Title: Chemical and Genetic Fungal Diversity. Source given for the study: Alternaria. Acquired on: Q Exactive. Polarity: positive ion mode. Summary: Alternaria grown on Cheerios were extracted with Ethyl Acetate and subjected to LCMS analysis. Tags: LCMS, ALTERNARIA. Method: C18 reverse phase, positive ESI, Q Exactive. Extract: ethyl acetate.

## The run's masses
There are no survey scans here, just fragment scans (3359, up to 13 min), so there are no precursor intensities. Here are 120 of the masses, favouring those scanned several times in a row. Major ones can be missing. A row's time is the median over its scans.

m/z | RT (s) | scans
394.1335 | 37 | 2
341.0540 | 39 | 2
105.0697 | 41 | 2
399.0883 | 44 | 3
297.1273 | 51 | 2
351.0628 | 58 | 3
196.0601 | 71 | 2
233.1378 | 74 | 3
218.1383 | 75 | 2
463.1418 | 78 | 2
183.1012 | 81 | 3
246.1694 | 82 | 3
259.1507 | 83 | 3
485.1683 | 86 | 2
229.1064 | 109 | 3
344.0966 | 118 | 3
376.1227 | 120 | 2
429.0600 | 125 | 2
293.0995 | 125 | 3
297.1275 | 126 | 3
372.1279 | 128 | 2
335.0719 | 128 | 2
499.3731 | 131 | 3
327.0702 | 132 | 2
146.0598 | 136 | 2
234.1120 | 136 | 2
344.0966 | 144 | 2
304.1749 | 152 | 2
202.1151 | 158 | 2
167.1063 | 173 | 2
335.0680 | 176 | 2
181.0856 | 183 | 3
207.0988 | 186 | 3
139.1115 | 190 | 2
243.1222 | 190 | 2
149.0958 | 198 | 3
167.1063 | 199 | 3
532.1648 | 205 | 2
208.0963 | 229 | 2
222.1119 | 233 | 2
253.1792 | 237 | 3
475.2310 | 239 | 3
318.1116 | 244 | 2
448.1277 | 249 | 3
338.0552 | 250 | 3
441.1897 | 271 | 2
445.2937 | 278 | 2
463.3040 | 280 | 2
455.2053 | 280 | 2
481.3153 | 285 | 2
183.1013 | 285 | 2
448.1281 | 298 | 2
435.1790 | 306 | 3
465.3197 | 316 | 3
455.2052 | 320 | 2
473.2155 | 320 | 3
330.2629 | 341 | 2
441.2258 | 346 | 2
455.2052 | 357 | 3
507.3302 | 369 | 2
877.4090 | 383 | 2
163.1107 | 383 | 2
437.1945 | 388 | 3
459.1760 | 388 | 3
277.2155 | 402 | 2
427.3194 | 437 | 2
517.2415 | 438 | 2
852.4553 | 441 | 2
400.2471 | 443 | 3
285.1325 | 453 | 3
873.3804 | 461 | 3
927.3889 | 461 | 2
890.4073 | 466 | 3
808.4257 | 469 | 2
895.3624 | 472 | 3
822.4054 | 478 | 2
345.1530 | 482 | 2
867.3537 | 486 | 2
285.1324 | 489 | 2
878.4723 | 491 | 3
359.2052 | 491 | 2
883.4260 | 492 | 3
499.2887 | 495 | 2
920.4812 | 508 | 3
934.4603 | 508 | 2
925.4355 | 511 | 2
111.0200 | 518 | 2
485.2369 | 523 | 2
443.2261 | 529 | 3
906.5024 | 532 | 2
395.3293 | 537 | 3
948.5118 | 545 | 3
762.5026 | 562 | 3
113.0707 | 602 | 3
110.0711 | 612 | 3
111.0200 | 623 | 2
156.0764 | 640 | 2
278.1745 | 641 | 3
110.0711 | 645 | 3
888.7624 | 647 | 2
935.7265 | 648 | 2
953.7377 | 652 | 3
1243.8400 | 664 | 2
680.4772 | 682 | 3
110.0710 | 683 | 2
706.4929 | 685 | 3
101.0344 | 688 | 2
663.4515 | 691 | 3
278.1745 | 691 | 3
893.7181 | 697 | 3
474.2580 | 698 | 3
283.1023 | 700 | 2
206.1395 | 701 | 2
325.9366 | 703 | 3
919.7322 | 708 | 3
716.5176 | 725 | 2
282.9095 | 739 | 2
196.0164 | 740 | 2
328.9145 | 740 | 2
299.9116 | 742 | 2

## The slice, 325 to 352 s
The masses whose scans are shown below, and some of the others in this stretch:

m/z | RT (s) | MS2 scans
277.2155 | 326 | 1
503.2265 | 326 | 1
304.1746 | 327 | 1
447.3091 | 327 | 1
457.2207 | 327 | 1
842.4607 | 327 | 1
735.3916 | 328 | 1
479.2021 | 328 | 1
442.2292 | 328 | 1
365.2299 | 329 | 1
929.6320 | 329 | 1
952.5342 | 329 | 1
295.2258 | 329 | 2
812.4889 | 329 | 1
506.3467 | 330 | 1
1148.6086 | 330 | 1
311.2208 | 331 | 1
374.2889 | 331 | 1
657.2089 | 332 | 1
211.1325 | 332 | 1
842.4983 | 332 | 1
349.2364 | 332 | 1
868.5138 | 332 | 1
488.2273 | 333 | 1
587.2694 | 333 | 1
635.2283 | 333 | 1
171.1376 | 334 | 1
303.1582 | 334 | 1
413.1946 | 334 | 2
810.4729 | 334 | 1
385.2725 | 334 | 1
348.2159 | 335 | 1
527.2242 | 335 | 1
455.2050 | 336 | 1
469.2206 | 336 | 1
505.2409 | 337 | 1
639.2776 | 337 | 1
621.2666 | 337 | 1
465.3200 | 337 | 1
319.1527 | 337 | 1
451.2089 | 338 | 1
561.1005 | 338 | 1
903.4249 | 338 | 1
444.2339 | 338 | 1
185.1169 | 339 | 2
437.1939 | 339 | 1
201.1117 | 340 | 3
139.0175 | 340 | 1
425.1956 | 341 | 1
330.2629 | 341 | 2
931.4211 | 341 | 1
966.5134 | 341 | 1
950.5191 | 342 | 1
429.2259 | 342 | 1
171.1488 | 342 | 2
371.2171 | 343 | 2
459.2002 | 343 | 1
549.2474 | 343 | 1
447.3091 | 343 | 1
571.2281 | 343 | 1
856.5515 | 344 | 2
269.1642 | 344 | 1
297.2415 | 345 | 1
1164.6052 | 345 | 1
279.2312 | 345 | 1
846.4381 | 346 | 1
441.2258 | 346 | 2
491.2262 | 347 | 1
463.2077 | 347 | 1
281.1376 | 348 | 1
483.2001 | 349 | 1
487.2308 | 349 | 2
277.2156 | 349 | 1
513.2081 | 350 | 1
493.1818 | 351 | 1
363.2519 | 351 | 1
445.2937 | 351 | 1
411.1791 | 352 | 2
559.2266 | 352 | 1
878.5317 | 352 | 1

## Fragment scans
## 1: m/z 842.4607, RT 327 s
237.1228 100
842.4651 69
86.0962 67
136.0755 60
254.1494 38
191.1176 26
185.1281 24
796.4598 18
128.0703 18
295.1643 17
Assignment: By mass alone: 136.0755 C8H10NO+, 128.0703 C6H10NO2+, 86.0962 C5H12N+.

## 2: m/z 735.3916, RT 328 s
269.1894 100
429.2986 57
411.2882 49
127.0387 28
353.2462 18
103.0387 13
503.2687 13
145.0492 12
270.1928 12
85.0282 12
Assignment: C39H59O13+; most likely C39H58O13 as [M+H]+. No structure assigned.
Annotated peaks:
85.0282 = C4H5O2+
103.0387 = C4H7O3+
127.0387 = C6H7O3+
145.0492 = C6H9O4+
269.1894 = C19H25O+
353.2462 = C24H33O2+
411.2882 = C27H39O3+
429.2986 = C27H41O4+
503.2687 = C21H43O13+

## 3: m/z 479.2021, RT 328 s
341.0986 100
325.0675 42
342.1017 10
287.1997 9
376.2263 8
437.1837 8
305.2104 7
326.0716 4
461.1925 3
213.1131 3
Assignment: Best ion formula, uncertain: C26H32NaO7+. Another ion of the same compound would help confirm this.
Annotated peaks:
287.1997 = C19H27O2+ (C7H5NaO5 lost)
305.2104 = C19H29O3+ (C7H3NaO4 lost)
325.0675 = C16H14NaO6+ (C10H18O lost)
341.0986 = C17H18NaO6+ (C9H14O lost)

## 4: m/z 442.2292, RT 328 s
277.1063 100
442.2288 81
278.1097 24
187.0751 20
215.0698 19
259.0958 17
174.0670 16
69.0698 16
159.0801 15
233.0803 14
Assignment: By mass alone: 69.0698 C5H9+.

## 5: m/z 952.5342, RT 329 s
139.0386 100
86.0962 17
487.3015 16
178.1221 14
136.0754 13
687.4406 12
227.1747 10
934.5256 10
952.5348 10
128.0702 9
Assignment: By mass alone: 139.0386 C7H7O3+, 136.0754 C8H10NO+, 128.0702 C6H10NO2+, 86.0962 C5H12N+.

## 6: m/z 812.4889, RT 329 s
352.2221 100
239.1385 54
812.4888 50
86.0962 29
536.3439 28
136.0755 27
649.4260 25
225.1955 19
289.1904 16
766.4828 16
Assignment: Losses from the precursor: CH2O2 to 766.4828. By mass alone: 136.0755 C8H10NO+, 86.0962 C5H12N+.

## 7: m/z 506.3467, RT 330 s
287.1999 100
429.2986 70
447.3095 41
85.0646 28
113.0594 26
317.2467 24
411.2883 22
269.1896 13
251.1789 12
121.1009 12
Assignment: Best ion formula, uncertain: C29H48NO6+.
Annotated peaks:
85.0646 = C5H9O+
113.0594 = C6H9O2+
121.1009 = C9H13+
251.1789 = C19H23+
269.1896 = C19H25O+
287.1999 = C19H27O2+
317.2467 = C21H33O2+ (C8H15NO4 lost)
411.2883 = C27H39O3+
429.2986 = C27H41O4+ (C2H7NO2 lost)
447.3095 = C27H43O5+ (C2H5NO lost)

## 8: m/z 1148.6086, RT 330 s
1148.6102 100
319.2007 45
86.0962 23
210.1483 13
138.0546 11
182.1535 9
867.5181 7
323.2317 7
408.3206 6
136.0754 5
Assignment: By mass alone: 138.0546 C7H8NO2+, 136.0754 C8H10NO+, 86.0962 C5H12N+.

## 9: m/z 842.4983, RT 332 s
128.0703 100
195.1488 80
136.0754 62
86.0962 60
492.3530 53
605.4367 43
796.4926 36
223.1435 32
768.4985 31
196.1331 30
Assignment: Losses from the precursor: CH2O2 to 796.4926, C2H2O3 to 768.4985. By mass alone: 136.0754 C8H10NO+, 128.0703 C6H10NO2+, 86.0962 C5H12N+.

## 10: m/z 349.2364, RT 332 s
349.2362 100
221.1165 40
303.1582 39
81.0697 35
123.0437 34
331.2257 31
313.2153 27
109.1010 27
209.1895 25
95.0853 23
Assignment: C21H33O4+; most likely C21H32O4 as [M+H]+. No structure assigned. Class: Prenol lipids.
Annotated peaks:
81.0697 = C6H9+
95.0853 = C7H11+
109.1010 = C8H13+
123.0437 = C7H7O2+
209.1895 = C14H25O+ (C7H8O3 lost)
221.1165 = C13H17O3+ (C8H16O lost)
313.2153 = C21H29O2+ (2 H2O lost)
331.2257 = C21H31O3+ (H2O lost)
349.2362 = precursor

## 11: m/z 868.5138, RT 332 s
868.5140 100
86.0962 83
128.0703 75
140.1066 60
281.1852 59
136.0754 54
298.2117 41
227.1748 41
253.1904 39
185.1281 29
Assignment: By mass alone: 140.1066 C8H14NO+, 136.0754 C8H10NO+, 128.0703 C6H10NO2+, 86.0962 C5H12N+.

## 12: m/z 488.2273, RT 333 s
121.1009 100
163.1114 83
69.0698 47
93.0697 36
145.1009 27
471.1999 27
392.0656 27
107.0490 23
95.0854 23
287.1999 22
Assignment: Losses from the precursor: NH3 to 471.1999. Candidate ion formulas, none certain: C26H34NO8+ 0.85. If right, neutral C26H30O8, [M+NH4]+. Assuming C26H34NO8+: assigned product ions: 471.1999 C26H31O8+, 287.1999 C19H27O2+, 163.1114 C11H15O+, 145.1009 C11H13+, 121.1009 C9H13+, 107.0490 C7H7O+, 95.0854 C7H11+, 93.0697 C7H9+, 69.0698 C5H9+.

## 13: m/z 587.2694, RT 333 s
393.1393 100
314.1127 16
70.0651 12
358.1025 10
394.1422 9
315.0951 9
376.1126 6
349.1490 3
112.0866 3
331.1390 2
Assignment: By mass alone: 70.0651 C4H8N+. Candidate ion formulas, none certain: C29H39N4O9+ 0.13.

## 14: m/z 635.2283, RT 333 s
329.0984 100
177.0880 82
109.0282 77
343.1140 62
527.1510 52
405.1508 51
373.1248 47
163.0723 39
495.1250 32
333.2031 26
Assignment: By mass alone: 109.0282 C6H5O2+.

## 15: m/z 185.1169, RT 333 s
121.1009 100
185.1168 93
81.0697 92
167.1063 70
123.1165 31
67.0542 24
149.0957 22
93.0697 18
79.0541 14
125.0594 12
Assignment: C10H17O3+; most likely C10H16O3 as [M+H]+. No structure assigned.
Annotated peaks:
67.0542 = C5H7+ (C5H10O3 lost)
79.0541 = C6H7+ (C4H10O3 lost)
81.0697 = C6H9+ (C4H8O3 lost)
93.0697 = C7H9+ (C3H8O3 lost)
121.1009 = C9H13+ (CH2O2 + H2O lost)
123.1165 = C9H15+ (CH2O3 lost)
125.0594 = C7H9O2+ (C3H8O lost)
149.0957 = C10H13O+ (2 H2O lost)
167.1063 = C10H15O2+ (H2O lost)
185.1168 = precursor

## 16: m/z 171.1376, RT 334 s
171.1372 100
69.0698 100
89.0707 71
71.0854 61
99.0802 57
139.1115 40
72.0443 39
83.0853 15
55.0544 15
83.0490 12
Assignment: C10H19O2+; most likely C10H18O2 as [M+H]+. No structure assigned.
Annotated peaks:
55.0544 = C4H7+ (C6H12O2 lost)
69.0698 = C5H9+ (C5H10O2 lost)
71.0854 = C5H11+ (C5H8O2 lost)
83.0490 = C5H7O+ (C5H12O lost)
83.0853 = C6H11+ (C4H8O2 lost)
99.0802 = C6H11O+ (C4H8O lost)
139.1115 = C9H15O+ (CH4O lost)
171.1372 = precursor

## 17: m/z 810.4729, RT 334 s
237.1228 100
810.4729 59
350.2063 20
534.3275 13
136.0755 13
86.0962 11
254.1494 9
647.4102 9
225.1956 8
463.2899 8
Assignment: By mass alone: 136.0755 C8H10NO+, 86.0962 C5H12N+.

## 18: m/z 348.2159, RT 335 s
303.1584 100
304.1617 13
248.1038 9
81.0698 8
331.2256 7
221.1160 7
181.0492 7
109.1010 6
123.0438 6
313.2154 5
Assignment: Best ion formula, uncertain: C20H30NO4+.
Annotated peaks:
81.0698 = C6H9+
109.1010 = C8H13+
123.0438 = C7H7O2+
181.0492 = C9H9O4+ (C11H21N lost)
221.1160 = C13H17O3+ (C7H13NO lost)
303.1584 = C18H23O4+ (C2H7N lost)

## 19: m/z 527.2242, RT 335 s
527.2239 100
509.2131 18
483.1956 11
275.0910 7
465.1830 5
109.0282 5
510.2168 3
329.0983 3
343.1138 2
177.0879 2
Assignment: C27H36NaO9+; most likely C27H36O9 as [M+Na]+. No structure assigned.
Annotated peaks:
109.0282 = C6H5O2+
177.0879 = C9H14NaO2+
275.0910 = C15H15O5+
329.0983 = C16H18NaO6+ (C11H18O3 lost)
343.1138 = C17H20NaO6+ (C10H16O3 lost)
509.2131 = C27H34NaO8+ (H2O lost)
527.2239 = precursor

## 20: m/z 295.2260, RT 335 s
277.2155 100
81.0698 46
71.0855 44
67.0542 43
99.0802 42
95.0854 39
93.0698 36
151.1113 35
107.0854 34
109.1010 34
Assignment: Composition C18H31O3+; not identified further.
Annotated peaks:
67.0542 = C5H7+
71.0855 = C5H11+
81.0698 = C6H9+
93.0698 = C7H9+
95.0854 = C7H11+
99.0802 = C6H11O+ (C12H20O2 lost)
107.0854 = C8H11+ (C10H20O3 lost)
109.1010 = C8H13+ (C10H18O3 lost)
151.1113 = C10H15O+ (C8H16O2 lost)
277.2155 = C18H29O2+ (H2O lost)

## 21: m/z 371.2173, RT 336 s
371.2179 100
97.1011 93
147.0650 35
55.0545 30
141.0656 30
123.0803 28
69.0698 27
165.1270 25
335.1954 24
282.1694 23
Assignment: C21H32NaO4+; most likely C21H32O4 as [M+Na]+. No structure assigned. A better scan would help confirm this.
Annotated peaks:
55.0545 = C4H7+
69.0698 = C5H9+
97.1011 = C7H13+
123.0803 = C8H11O+
147.0650 = C6H11O4+
165.1270 = C11H17O+
371.2179 = precursor

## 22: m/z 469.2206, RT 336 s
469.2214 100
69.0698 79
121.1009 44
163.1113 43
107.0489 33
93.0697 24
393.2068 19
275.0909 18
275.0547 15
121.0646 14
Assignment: Composition C27H33O7+; not identified further.
Annotated peaks:
69.0698 = C5H9+
93.0697 = C7H9+
107.0489 = C7H7O+
121.0646 = C8H9O+
121.1009 = C9H13+
163.1113 = C11H15O+
275.0547 = C14H11O6+ (C13H22O lost)
275.0909 = C15H15O5+ (C12H18O2 lost)
469.2214 = precursor

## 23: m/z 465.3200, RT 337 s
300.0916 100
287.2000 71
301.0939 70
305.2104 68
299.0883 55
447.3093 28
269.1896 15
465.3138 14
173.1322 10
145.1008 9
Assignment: Best ion formula, uncertain: C27H45O6+.

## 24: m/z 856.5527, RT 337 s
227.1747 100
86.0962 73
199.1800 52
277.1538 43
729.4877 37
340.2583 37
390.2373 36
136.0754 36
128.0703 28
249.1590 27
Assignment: By mass alone: 136.0754 C8H10NO+, 128.0703 C6H10NO2+, 86.0962 C5H12N+.

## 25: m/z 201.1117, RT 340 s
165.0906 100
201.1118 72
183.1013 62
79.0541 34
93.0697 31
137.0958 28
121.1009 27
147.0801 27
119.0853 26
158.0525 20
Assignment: Composition C10H17O4+; not identified further.
Annotated peaks:
79.0541 = C6H7+ (C4H10O4 lost)
93.0697 = C7H9+ (C3H8O4 lost)
119.0853 = C9H11+
121.1009 = C9H13+ (CH4O4 lost)
137.0958 = C9H13O+ (CH2O2 + H2O lost)
147.0801 = C10H11O+ (3 H2O lost)
165.0906 = C10H13O2+ (2 H2O lost)
183.1013 = C10H15O3+ (H2O lost)
201.1118 = precursor

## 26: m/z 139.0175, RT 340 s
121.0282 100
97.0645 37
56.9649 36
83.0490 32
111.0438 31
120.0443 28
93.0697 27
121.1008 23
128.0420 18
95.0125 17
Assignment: Likely calcium adduct ion: CaC4H7N2O+. A better scan would help confirm this.

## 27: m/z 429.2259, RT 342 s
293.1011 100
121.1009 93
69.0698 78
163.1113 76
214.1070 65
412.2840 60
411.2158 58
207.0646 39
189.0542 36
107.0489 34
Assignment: Composition C25H33O6+; not identified further.
Annotated peaks:
69.0698 = C5H9+
107.0489 = C7H7O+
121.1009 = C9H13+
163.1113 = C11H15O+
189.0542 = C11H9O3+
207.0646 = C11H11O4+
293.1011 = C15H17O6+ (C10H16 lost)
411.2158 = C25H31O5+ (H2O lost)

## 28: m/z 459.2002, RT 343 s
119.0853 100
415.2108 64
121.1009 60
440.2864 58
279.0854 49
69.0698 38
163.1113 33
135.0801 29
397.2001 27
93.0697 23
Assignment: Best ion formula, uncertain: C25H31O8+.
Annotated peaks:
69.0698 = C5H9+
93.0697 = C7H9+
119.0853 = C9H11+
121.1009 = C9H13+
135.0801 = C9H11O+
163.1113 = C11H15O+
279.0854 = C14H15O6+ (C11H16O2 lost)
397.2001 = C24H29O5+ (CH2O3 lost)
415.2108 = C24H31O6+ (CO2 lost)

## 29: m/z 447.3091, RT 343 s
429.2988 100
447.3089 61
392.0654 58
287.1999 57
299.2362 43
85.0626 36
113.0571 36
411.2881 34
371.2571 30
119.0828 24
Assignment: Best ion formula, uncertain: C27H43O5+. A better scan would help confirm this.
Annotated peaks:
287.1999 = C19H27O2+ (C8H16O3 lost)
299.2362 = C21H31O+ (C6H12O4 lost)
371.2571 = C24H35O3+ (C3H8O2 lost)
411.2881 = C27H39O3+ (2 H2O lost)
429.2988 = C27H41O4+ (H2O lost)
447.3089 = precursor

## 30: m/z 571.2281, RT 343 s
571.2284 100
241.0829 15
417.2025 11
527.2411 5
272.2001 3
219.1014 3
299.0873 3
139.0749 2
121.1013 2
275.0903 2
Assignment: By mass alone: 121.1013 C9H13+.

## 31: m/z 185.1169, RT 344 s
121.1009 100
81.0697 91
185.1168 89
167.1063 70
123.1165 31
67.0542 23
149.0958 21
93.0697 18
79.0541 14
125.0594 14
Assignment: C10H17O3+; most likely C10H16O3 as [M+H]+. No structure assigned.
Annotated peaks:
67.0542 = C5H7+ (C5H10O3 lost)
79.0541 = C6H7+ (C4H10O3 lost)
81.0697 = C6H9+ (C4H8O3 lost)
93.0697 = C7H9+ (C3H8O3 lost)
121.1009 = C9H13+ (CH2O2 + H2O lost)
123.1165 = C9H15+ (CH2O3 lost)
125.0594 = C7H9O2+ (C3H8O lost)
149.0958 = C10H13O+ (2 H2O lost)
167.1063 = C10H15O2+ (H2O lost)
185.1168 = precursor

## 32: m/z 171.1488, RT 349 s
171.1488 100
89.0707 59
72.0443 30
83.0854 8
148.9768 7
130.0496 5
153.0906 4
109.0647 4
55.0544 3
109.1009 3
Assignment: Tentatively 3-Cyclohexyl-1,1-dimethylurea, CN(C)C(=O)NC1CCCCC1 (C9H18N2O, [M+H]+).
Annotated peaks:
55.0544 = C4H7+ (C5H12N2O lost)
72.0443 = C3H6NO+ (C6H13N lost)
83.0854 = C6H11+ (C3H8N2O lost)
89.0707 = C3H9N2O+ (C6H10 lost)
109.1009 = C8H13+ (CH6N2O lost)
171.1488 = precursor
Candidates for C9H18N2O [M+H]+, with the chance of each:
3-Cyclohexyl-1,1-dimethylurea, CN(C)C(=O)NC1CCCCC1, p=62%
not listed, p=38%

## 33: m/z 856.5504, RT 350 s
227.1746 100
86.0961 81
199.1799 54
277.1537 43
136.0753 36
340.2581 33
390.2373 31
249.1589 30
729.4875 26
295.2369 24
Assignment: By mass alone: 136.0753 C8H10NO+, 86.0961 C5H12N+.

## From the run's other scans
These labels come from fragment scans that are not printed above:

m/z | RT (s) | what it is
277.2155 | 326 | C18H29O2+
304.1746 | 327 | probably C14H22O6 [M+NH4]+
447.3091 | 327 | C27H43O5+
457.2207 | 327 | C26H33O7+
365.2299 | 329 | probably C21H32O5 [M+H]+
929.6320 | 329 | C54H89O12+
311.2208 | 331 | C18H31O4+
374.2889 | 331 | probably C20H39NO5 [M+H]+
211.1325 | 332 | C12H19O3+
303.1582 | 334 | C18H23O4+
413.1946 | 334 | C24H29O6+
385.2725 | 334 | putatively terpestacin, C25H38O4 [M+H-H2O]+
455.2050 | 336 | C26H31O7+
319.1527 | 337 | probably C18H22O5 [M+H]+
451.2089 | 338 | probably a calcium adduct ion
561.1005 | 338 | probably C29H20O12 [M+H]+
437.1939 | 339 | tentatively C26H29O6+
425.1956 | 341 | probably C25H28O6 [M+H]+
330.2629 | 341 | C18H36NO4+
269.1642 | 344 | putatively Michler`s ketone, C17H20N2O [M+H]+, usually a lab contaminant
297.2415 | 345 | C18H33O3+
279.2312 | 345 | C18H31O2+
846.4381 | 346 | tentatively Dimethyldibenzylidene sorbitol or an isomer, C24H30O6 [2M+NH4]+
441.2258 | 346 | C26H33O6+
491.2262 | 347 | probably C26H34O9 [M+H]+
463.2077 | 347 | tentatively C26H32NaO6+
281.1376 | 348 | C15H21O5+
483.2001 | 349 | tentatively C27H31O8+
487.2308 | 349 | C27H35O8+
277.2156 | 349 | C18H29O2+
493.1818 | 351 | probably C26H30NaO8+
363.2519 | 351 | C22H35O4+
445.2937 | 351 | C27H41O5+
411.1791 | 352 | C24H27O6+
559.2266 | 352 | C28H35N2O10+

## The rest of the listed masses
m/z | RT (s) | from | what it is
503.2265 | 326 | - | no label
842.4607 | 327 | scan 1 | no label
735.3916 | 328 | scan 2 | probably C39H58O13 [M+H]+
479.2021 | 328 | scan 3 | tentatively C26H32NaO7+
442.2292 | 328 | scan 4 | no label
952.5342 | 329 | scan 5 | no label
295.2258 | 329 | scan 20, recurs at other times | C18H31O3+ (perhaps background, or a peak's tail)
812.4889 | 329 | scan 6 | no label
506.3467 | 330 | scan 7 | tentatively C29H48NO6+
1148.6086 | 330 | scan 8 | no label
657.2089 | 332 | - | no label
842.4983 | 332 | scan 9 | no label
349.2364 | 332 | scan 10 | probably C21H32O4 [M+H]+
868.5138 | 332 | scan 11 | no label
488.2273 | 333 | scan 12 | no label
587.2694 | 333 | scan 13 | no label
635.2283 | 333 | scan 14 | no label
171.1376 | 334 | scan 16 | probably C10H18O2 [M+H]+
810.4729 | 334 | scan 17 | no label
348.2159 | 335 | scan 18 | tentatively C20H30NO4+
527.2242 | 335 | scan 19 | probably C27H36O9 [M+Na]+
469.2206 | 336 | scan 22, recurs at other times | C27H33O7+ (perhaps background, or a peak's tail)
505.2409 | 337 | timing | probably [M+H]+ of the molecule that gives 527.2242 (C27H36O9)
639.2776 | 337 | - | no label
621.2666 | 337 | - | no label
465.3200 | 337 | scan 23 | tentatively C27H45O6+
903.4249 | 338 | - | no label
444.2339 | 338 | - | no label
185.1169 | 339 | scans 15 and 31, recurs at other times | probably C10H16O3 [M+H]+ (perhaps background, or a peak's tail)
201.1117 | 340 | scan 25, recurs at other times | C10H17O4+ (perhaps background, or a peak's tail)
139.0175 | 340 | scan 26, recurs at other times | probably a calcium adduct ion (perhaps background, or a peak's tail)
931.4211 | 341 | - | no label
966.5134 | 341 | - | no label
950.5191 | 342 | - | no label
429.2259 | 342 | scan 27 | C25H33O6+
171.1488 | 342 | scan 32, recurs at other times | tentatively 3-Cyclohexyl-1,1-dimethylurea, C9H18N2O [M+H]+ (perhaps background, or a peak's tail)
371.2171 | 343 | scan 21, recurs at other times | probably C21H32O4 [M+Na]+ (perhaps background, or a peak's tail)
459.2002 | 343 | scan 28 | tentatively C25H31O8+
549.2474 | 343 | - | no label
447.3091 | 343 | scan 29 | tentatively C27H43O5+
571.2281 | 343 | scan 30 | no label
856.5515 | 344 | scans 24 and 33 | no label
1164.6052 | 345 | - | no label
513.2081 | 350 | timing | probably [M+Na]+ of the molecule that gives 491.2262 (C26H34O9)
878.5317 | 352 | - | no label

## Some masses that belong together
- At 335 s, 2 masses probably come from one molecule, C27H36O9: 527.2242 [M+Na]+ and 505.2409 [M+H]+.
- At 347 s, 2 masses probably come from one molecule, C26H34O9: 491.2262 [M+H]+ and 513.2081 [M+Na]+.